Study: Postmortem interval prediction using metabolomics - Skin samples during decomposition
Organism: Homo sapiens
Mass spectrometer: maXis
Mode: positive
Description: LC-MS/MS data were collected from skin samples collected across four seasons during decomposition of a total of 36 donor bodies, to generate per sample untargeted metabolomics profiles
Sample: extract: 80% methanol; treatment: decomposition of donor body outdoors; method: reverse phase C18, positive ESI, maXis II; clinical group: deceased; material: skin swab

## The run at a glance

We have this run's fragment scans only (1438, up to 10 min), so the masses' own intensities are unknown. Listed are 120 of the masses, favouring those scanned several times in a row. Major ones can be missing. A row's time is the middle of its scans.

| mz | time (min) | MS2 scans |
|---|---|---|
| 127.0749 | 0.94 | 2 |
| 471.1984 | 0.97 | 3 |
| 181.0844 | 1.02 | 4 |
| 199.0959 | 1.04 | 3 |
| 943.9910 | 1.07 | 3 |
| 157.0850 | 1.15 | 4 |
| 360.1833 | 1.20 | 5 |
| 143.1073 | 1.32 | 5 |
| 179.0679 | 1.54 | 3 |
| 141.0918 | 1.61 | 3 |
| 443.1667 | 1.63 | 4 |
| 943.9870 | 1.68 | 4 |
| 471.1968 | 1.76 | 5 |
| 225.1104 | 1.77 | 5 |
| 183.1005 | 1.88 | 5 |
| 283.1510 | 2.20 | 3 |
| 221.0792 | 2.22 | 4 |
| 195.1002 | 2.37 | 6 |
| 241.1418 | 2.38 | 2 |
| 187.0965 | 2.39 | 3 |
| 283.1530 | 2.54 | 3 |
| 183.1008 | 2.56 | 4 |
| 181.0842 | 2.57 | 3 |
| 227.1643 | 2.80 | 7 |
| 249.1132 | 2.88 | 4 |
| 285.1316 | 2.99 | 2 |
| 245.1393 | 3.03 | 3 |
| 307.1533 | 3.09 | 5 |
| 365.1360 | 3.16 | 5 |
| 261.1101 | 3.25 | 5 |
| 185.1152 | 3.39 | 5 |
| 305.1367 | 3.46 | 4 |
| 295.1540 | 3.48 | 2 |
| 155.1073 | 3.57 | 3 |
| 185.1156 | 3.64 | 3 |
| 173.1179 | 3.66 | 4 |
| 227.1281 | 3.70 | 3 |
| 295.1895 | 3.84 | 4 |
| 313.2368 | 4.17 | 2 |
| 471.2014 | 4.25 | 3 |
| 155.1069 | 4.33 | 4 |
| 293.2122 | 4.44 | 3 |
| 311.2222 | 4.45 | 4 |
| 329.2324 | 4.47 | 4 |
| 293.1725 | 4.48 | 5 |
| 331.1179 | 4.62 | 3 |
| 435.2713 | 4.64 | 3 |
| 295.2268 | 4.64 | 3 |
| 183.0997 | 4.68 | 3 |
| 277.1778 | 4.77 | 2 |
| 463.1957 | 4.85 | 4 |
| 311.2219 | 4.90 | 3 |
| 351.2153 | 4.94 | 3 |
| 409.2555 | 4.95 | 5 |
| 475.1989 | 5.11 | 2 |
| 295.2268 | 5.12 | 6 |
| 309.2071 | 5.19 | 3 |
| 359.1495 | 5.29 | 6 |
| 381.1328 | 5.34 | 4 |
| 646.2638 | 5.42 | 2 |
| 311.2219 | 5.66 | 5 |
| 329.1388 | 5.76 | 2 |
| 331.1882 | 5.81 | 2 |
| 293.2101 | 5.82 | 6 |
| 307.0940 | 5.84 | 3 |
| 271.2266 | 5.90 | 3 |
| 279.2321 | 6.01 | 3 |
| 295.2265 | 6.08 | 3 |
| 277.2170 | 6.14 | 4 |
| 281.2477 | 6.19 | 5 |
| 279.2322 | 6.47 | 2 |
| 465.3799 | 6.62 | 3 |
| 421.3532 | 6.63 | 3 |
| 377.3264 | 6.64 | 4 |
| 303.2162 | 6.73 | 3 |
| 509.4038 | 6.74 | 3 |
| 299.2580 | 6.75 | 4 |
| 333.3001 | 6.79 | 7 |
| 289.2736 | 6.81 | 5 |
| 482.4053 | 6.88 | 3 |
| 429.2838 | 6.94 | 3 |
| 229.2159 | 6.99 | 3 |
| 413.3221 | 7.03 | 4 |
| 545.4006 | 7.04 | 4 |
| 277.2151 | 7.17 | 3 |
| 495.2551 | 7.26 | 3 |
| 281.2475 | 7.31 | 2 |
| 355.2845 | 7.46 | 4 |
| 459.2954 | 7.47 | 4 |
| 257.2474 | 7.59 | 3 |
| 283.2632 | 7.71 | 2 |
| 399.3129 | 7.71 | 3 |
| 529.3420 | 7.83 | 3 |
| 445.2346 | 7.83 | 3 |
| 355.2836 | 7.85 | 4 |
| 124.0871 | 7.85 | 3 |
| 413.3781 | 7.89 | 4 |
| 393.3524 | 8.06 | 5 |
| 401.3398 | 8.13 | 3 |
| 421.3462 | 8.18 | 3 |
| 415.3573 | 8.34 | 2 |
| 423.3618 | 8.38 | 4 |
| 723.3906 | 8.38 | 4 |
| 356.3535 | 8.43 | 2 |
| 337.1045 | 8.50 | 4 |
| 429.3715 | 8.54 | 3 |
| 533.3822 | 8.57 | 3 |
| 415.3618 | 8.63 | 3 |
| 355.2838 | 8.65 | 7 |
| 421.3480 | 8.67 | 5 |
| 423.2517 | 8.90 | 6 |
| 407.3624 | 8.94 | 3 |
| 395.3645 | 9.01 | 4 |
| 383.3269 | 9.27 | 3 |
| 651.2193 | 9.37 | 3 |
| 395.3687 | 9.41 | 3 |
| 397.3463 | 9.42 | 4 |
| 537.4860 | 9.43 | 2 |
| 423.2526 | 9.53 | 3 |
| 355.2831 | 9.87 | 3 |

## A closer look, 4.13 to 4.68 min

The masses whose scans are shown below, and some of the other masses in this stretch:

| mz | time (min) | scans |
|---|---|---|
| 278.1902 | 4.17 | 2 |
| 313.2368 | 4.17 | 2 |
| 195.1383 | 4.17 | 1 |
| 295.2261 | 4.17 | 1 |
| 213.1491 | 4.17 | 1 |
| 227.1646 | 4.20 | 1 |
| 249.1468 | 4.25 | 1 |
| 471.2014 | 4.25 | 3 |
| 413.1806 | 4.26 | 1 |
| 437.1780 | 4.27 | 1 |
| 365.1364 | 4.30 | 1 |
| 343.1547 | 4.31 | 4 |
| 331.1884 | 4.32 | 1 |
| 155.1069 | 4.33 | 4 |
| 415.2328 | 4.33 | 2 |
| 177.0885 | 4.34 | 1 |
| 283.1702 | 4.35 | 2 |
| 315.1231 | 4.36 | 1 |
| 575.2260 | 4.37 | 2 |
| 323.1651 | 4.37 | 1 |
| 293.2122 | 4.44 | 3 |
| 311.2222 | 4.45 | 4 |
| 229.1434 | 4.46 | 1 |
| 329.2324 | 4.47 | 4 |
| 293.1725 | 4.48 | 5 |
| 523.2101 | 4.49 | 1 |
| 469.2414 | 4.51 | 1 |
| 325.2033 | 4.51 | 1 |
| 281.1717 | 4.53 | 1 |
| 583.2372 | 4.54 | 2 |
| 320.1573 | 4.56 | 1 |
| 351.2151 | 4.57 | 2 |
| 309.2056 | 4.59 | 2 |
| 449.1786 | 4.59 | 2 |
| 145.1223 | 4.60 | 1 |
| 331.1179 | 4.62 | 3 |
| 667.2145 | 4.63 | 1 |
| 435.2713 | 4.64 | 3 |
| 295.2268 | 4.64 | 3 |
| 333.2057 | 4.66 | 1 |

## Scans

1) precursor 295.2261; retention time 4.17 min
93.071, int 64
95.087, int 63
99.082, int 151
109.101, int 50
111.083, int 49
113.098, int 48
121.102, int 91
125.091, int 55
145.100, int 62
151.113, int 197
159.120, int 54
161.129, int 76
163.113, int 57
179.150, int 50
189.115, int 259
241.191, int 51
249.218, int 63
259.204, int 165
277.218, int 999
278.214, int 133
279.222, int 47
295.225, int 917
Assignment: Likely formula C18H30O3 ([M+H]+, ion C18H31O3+). Estimated probability 0.77.
Assigned peaks:
93.071 C7H9+
95.087 C7H11+
99.082 C6H11O+
109.101 C8H13+
121.102 C9H13+
145.100 C11H13+
151.113 C10H15O+
163.113 C11H15O+
259.204 C18H27O+ (loss of 2 H2O)
277.218 C18H29O2+ (loss of H2O)
295.225 C18H31O3+ (precursor)

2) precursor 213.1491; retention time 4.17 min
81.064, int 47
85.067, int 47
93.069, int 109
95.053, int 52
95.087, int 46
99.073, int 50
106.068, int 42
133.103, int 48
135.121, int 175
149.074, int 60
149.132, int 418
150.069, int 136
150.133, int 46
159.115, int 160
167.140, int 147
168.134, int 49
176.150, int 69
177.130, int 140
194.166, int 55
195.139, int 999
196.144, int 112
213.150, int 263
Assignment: Composition C12H21O3+; not identified further. This scan alone may not settle the call. Estimated probability 0.96.
Assigned peaks:
85.067 C5H9O+
93.069 C7H9+
95.087 C7H11+
133.103 C10H13+
149.132 C11H17+ (loss of CH2O2 + H2O)
159.115 C12H15+ (loss of 3 H2O)
195.139 C12H19O2+ (loss of H2O)
213.150 C12H21O3+ (precursor)

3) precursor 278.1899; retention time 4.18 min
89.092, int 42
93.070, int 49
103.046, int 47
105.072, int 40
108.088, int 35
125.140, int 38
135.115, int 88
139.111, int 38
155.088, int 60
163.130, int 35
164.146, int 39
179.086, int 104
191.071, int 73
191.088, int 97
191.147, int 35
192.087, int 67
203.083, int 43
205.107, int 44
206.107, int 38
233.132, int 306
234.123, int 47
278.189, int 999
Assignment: Tentative composition C20H24N+.

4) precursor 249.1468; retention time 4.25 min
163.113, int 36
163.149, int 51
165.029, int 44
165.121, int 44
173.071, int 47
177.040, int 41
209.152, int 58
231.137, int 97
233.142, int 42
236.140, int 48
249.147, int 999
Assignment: Likely formula C13H22O3 ([M+Na]+, ion C13H22NaO3+). Another ion of the same compound would help confirm this. Estimated probability 0.74.
Assigned peaks:
163.113 C11H15O+
163.149 C12H19+ (loss of CH3NaO3)
231.137 C13H20NaO2+ (loss of H2O)
249.147 C13H22NaO3+ (precursor)

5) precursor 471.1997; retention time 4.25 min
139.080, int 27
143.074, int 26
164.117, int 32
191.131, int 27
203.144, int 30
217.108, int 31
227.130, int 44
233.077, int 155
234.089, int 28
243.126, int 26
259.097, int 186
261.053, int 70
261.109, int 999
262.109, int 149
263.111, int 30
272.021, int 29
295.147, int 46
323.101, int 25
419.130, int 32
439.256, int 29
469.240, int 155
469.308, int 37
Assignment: Likely formula C24H32O8 ([M+Na]+, ion C24H32NaO8+). This scan alone may not settle the call. Estimated probability 0.77.
Assigned peaks:
233.077 C11H14NaO4+
261.109 C13H18NaO4+

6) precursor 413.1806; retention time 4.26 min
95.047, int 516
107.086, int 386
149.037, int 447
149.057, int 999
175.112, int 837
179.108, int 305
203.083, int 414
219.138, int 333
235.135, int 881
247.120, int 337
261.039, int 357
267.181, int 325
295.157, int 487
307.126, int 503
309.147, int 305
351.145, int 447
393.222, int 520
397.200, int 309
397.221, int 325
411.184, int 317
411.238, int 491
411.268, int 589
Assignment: By mass alone: 107.086 C8H11+.

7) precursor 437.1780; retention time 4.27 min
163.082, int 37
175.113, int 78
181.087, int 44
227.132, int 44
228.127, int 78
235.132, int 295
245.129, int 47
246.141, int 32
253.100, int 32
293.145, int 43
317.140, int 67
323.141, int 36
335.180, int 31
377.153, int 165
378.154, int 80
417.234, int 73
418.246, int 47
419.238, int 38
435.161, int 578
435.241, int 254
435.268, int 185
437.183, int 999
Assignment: Tentative composition C20H30NaO9+. This scan alone may not settle the call.

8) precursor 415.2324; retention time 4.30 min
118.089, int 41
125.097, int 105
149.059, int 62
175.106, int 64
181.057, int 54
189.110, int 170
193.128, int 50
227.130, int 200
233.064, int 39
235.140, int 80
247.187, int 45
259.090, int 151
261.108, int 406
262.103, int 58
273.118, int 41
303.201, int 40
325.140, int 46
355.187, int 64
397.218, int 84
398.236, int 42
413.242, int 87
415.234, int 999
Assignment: Tentative composition C21H35O8+. Another ion of the same compound would help confirm this.

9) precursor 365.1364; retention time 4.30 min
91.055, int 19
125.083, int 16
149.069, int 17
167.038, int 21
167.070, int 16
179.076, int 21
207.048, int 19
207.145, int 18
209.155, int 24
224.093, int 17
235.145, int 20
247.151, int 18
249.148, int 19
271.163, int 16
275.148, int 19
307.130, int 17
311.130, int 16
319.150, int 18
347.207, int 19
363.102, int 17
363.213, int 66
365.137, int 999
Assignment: Composition C20H22NaO5+; not identified further. Another ion of the same compound would help confirm this.

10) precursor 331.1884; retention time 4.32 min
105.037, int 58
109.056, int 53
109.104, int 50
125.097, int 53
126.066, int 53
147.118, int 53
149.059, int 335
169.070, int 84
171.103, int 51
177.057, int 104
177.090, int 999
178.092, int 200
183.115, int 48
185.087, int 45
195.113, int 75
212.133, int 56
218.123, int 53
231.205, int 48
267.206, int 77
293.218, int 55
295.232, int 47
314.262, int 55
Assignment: Tentative composition C20H27O4+. Estimated probability 0.81.
Assigned peaks:
125.097 C8H13O+
147.118 C11H15+
149.059 C9H9O2+
171.103 C9H15O3+
177.057 C10H9O3+
177.090 C11H13O2+
183.115 C14H15+

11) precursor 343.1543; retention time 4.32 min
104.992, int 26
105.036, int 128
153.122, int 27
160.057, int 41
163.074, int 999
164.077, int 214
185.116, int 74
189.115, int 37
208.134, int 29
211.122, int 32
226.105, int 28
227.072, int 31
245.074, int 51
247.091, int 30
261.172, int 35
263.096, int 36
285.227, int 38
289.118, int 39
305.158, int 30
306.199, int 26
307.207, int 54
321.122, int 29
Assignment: [M+H]+ of C20H22O5; probably Di(propylene glycol) dibenzoate, CC(COCC(C)OC(=O)c1ccccc1)OC(=O)c1ccccc1 or a near isomer. Estimated probability 0.75.
Assigned peaks:
163.074 C10H11O2+
185.116 C10H17O3+
Ranked candidates for C20H22O5 [M+H]+:
Di(propylene glycol) dibenzoate, CC(COCC(C)OC(=O)c1ccccc1)OC(=O)c1ccccc1: 43%
2-(2-benzoyloxypropoxy)propyl benzoate, CC(COC(=O)c1ccccc1)OCC(C)OC(=O)c1ccccc1: 4%
other: 53%

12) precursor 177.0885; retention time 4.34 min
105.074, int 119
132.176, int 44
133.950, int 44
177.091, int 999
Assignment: Tentative composition C9H14NaO2+. This scan alone may not settle the call.

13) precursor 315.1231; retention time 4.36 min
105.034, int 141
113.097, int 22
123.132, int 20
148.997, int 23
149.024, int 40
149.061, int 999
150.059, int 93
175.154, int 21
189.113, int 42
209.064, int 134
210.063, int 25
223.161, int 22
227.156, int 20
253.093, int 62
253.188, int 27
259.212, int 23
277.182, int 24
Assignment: Likely Diethylene glycol dibenzoate, O=C(OCCOCCOC(=O)c1ccccc1)c1ccccc1 (C18H18O5, [M+H]+). This scan alone may not settle the call. Estimated probability 0.87.
Assigned peaks:
105.034 C7H5O+ benzoyl
149.024 C8H5O3+
149.061 C9H9O2+
Ranked candidates for C18H18O5 [M+H]+:
Diethylene glycol dibenzoate, O=C(OCCOCCOC(=O)c1ccccc1)c1ccccc1: 87%
other: 13%

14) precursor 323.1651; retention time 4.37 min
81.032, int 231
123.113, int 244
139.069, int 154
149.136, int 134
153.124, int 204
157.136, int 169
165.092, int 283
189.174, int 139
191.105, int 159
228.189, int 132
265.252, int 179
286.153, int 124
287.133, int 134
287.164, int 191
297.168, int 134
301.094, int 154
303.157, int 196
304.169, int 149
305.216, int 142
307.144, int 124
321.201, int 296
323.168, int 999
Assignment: Tentative composition C21H23O3+. The call may need more than this one scan. Much of the strong signal is not assigned to this ion.

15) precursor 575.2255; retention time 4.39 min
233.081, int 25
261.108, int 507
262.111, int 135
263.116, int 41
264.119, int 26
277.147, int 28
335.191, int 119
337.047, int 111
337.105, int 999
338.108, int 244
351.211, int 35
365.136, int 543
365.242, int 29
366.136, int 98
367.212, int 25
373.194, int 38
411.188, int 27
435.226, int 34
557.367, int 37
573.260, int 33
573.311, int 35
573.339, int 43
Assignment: Likely formula C31H36O9 ([M+Na]+, ion C31H36NaO9+). Estimated probability 0.76.
Assigned peaks:
261.108 C13H18NaO4+

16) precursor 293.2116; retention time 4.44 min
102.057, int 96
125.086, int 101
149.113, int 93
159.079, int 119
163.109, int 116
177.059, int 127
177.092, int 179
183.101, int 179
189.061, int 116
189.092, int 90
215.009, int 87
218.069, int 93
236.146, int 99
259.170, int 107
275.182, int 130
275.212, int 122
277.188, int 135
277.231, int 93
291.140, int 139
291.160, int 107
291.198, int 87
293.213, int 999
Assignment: Tentative composition C18H29O3+. This scan alone may not settle the call.

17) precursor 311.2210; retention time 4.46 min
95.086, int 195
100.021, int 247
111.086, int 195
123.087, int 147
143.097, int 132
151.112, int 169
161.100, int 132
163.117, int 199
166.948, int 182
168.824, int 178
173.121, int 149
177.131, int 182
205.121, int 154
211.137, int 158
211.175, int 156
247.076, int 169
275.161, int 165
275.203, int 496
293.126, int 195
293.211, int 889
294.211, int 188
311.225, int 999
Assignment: Tentative composition C18H31O4+. Much of the strong signal is not assigned to this ion.

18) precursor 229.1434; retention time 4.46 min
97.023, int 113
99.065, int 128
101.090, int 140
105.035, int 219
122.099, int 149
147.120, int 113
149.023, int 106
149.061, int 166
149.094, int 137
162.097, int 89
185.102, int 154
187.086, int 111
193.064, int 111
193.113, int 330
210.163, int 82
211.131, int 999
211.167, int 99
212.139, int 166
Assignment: Composition C12H21O4+; not identified further. This scan alone may not settle the call. Much of the strong signal is not assigned to this ion.

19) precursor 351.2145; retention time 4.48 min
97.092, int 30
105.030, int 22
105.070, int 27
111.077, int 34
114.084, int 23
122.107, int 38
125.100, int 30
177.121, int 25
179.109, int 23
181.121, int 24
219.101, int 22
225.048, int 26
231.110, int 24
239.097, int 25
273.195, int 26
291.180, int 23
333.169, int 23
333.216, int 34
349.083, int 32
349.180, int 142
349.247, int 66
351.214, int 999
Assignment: Tentative composition C20H31O5+. This scan alone may not settle the call.

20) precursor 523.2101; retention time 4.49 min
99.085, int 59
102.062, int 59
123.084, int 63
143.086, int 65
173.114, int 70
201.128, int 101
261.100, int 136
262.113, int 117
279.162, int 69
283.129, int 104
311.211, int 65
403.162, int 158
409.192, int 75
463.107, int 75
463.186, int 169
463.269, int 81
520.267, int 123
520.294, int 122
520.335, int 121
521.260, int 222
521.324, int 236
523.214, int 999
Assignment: By mass alone: 143.086 C11H11+.

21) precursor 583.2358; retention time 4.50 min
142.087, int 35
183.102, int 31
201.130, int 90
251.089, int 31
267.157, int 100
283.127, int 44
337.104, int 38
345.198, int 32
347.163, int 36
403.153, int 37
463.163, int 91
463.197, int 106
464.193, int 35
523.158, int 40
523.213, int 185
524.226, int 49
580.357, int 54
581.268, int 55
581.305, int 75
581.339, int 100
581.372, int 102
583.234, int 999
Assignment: Precursor loses C2H4O2 to 523.213.

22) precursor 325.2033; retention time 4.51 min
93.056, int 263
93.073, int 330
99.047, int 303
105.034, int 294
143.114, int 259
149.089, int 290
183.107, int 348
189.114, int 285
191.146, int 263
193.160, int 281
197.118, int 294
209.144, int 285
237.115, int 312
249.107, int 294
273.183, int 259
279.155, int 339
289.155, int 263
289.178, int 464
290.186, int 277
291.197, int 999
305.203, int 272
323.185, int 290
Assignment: Precursor loses C5H8O4 to 193.160.

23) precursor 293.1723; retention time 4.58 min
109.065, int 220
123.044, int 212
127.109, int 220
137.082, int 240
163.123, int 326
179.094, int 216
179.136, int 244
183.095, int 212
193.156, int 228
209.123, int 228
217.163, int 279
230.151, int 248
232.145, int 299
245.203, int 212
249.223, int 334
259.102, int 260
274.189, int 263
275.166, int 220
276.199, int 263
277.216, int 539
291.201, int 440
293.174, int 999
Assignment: Tentative composition C17H25O4+. This scan alone may not settle the call. Much of the strong signal is not assigned to this ion.

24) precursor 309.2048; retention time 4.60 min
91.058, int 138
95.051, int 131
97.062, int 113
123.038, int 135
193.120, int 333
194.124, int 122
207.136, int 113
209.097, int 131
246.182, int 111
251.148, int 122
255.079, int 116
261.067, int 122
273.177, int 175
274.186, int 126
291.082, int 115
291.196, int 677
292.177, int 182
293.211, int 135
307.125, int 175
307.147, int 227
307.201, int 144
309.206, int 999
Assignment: Composition C18H29O4+; not identified further. This scan alone may not settle the call.

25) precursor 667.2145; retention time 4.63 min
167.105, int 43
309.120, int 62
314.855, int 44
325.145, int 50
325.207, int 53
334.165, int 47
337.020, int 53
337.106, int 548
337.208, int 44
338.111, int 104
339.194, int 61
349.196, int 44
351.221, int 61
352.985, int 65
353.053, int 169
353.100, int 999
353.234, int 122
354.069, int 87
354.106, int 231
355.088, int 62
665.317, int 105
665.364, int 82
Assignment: Ranked ion formulas (unconfirmed): C31H40O14P+ 0.10.

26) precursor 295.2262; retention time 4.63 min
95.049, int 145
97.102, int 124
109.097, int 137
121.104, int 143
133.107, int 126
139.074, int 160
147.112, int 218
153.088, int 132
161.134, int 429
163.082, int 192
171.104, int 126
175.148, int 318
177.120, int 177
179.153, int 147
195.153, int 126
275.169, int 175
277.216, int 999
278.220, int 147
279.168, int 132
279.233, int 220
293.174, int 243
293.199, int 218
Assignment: Composition C18H31O3+; not identified further. Much of the strong signal is not assigned to this ion.

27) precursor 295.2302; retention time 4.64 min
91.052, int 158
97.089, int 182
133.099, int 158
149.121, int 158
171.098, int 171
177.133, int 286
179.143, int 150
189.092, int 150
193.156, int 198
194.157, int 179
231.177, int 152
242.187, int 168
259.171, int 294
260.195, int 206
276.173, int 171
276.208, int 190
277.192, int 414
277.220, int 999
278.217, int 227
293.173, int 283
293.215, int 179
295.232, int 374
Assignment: Precursor loses H2O to 277.220, H2O + NH3 to 260.195.

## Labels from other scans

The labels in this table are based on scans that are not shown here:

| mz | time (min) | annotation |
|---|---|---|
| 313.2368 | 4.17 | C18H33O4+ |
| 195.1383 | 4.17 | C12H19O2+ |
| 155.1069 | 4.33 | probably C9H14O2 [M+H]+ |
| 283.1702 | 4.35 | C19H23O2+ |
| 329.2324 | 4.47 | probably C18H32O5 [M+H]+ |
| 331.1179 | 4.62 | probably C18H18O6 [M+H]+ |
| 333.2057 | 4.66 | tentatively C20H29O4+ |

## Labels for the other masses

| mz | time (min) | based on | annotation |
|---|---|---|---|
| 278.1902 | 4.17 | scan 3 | tentatively C20H24N+ |
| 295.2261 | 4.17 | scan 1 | probably C18H30O3 [M+H]+ |
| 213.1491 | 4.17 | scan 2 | probably C12H21O3+ |
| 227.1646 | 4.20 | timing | probably [M+H]+ of the molecule that gives 249.1468 (C13H22O3) |
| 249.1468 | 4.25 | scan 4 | probably C13H22O3 [M+Na]+ |
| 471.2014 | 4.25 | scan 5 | probably C24H32O8 [M+Na]+ |
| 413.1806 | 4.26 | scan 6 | unlabelled |
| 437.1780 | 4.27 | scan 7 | tentatively C20H30NaO9+ |
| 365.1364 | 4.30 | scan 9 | probably C20H22NaO5+ |
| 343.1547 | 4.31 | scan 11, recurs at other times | likely Di(propylene glycol) dibenzoate or an isomer, C20H22O5 [M+H]+, usually a lab contaminant (perhaps background, or a peak's tail) |
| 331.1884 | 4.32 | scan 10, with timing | tentatively C20H27O4+, though it may just be [2M+Na]+ of the molecule that gives 155.1069 (C9H14O2) |
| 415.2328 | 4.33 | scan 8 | tentatively C21H35O8+ |
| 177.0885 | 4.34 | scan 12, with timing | probably [M+Na]+ of the molecule that gives 155.1069 (C9H14O2) |
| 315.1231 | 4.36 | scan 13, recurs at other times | likely Diethylene glycol dibenzoate, C18H18O5 [M+H]+, usually a lab contaminant (perhaps background, or a peak's tail) |
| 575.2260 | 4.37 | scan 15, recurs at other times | probably C31H36O9 [M+Na]+ (perhaps background, or a peak's tail) |
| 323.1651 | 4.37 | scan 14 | tentatively C21H23O3+ (the spectrum may be mixed) |
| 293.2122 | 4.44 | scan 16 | tentatively C18H29O3+ |
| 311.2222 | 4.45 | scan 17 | tentatively C18H31O4+ (the spectrum may be mixed) |
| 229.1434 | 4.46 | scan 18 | probably C12H21O4+ (the spectrum may be mixed) |
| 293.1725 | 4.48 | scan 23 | tentatively C17H25O4+ (the spectrum may be mixed) |
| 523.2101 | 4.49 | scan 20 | unlabelled |
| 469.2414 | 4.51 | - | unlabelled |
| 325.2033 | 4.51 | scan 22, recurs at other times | unlabelled (perhaps background, or a peak's tail) |
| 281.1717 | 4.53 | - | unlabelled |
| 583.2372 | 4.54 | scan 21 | unlabelled |
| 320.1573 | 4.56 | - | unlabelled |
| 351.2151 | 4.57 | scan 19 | tentatively C20H31O5+ |
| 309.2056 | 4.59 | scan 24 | probably C18H29O4+ |
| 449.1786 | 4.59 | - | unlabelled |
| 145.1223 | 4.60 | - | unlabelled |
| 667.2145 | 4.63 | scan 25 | unlabelled |
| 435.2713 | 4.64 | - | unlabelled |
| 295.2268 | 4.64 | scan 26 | probably C18H31O3+ (the spectrum may be mixed) |

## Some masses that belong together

- At 4.25 min, 2 masses probably come from one molecule, C13H22O3: 249.1468 [M+Na]+ and 227.1646 [M+H]+.
- At 4.33 min, 2 masses probably come from one molecule, C9H14O2: 155.1069 [M+H]+ and 177.0885 [M+Na]+.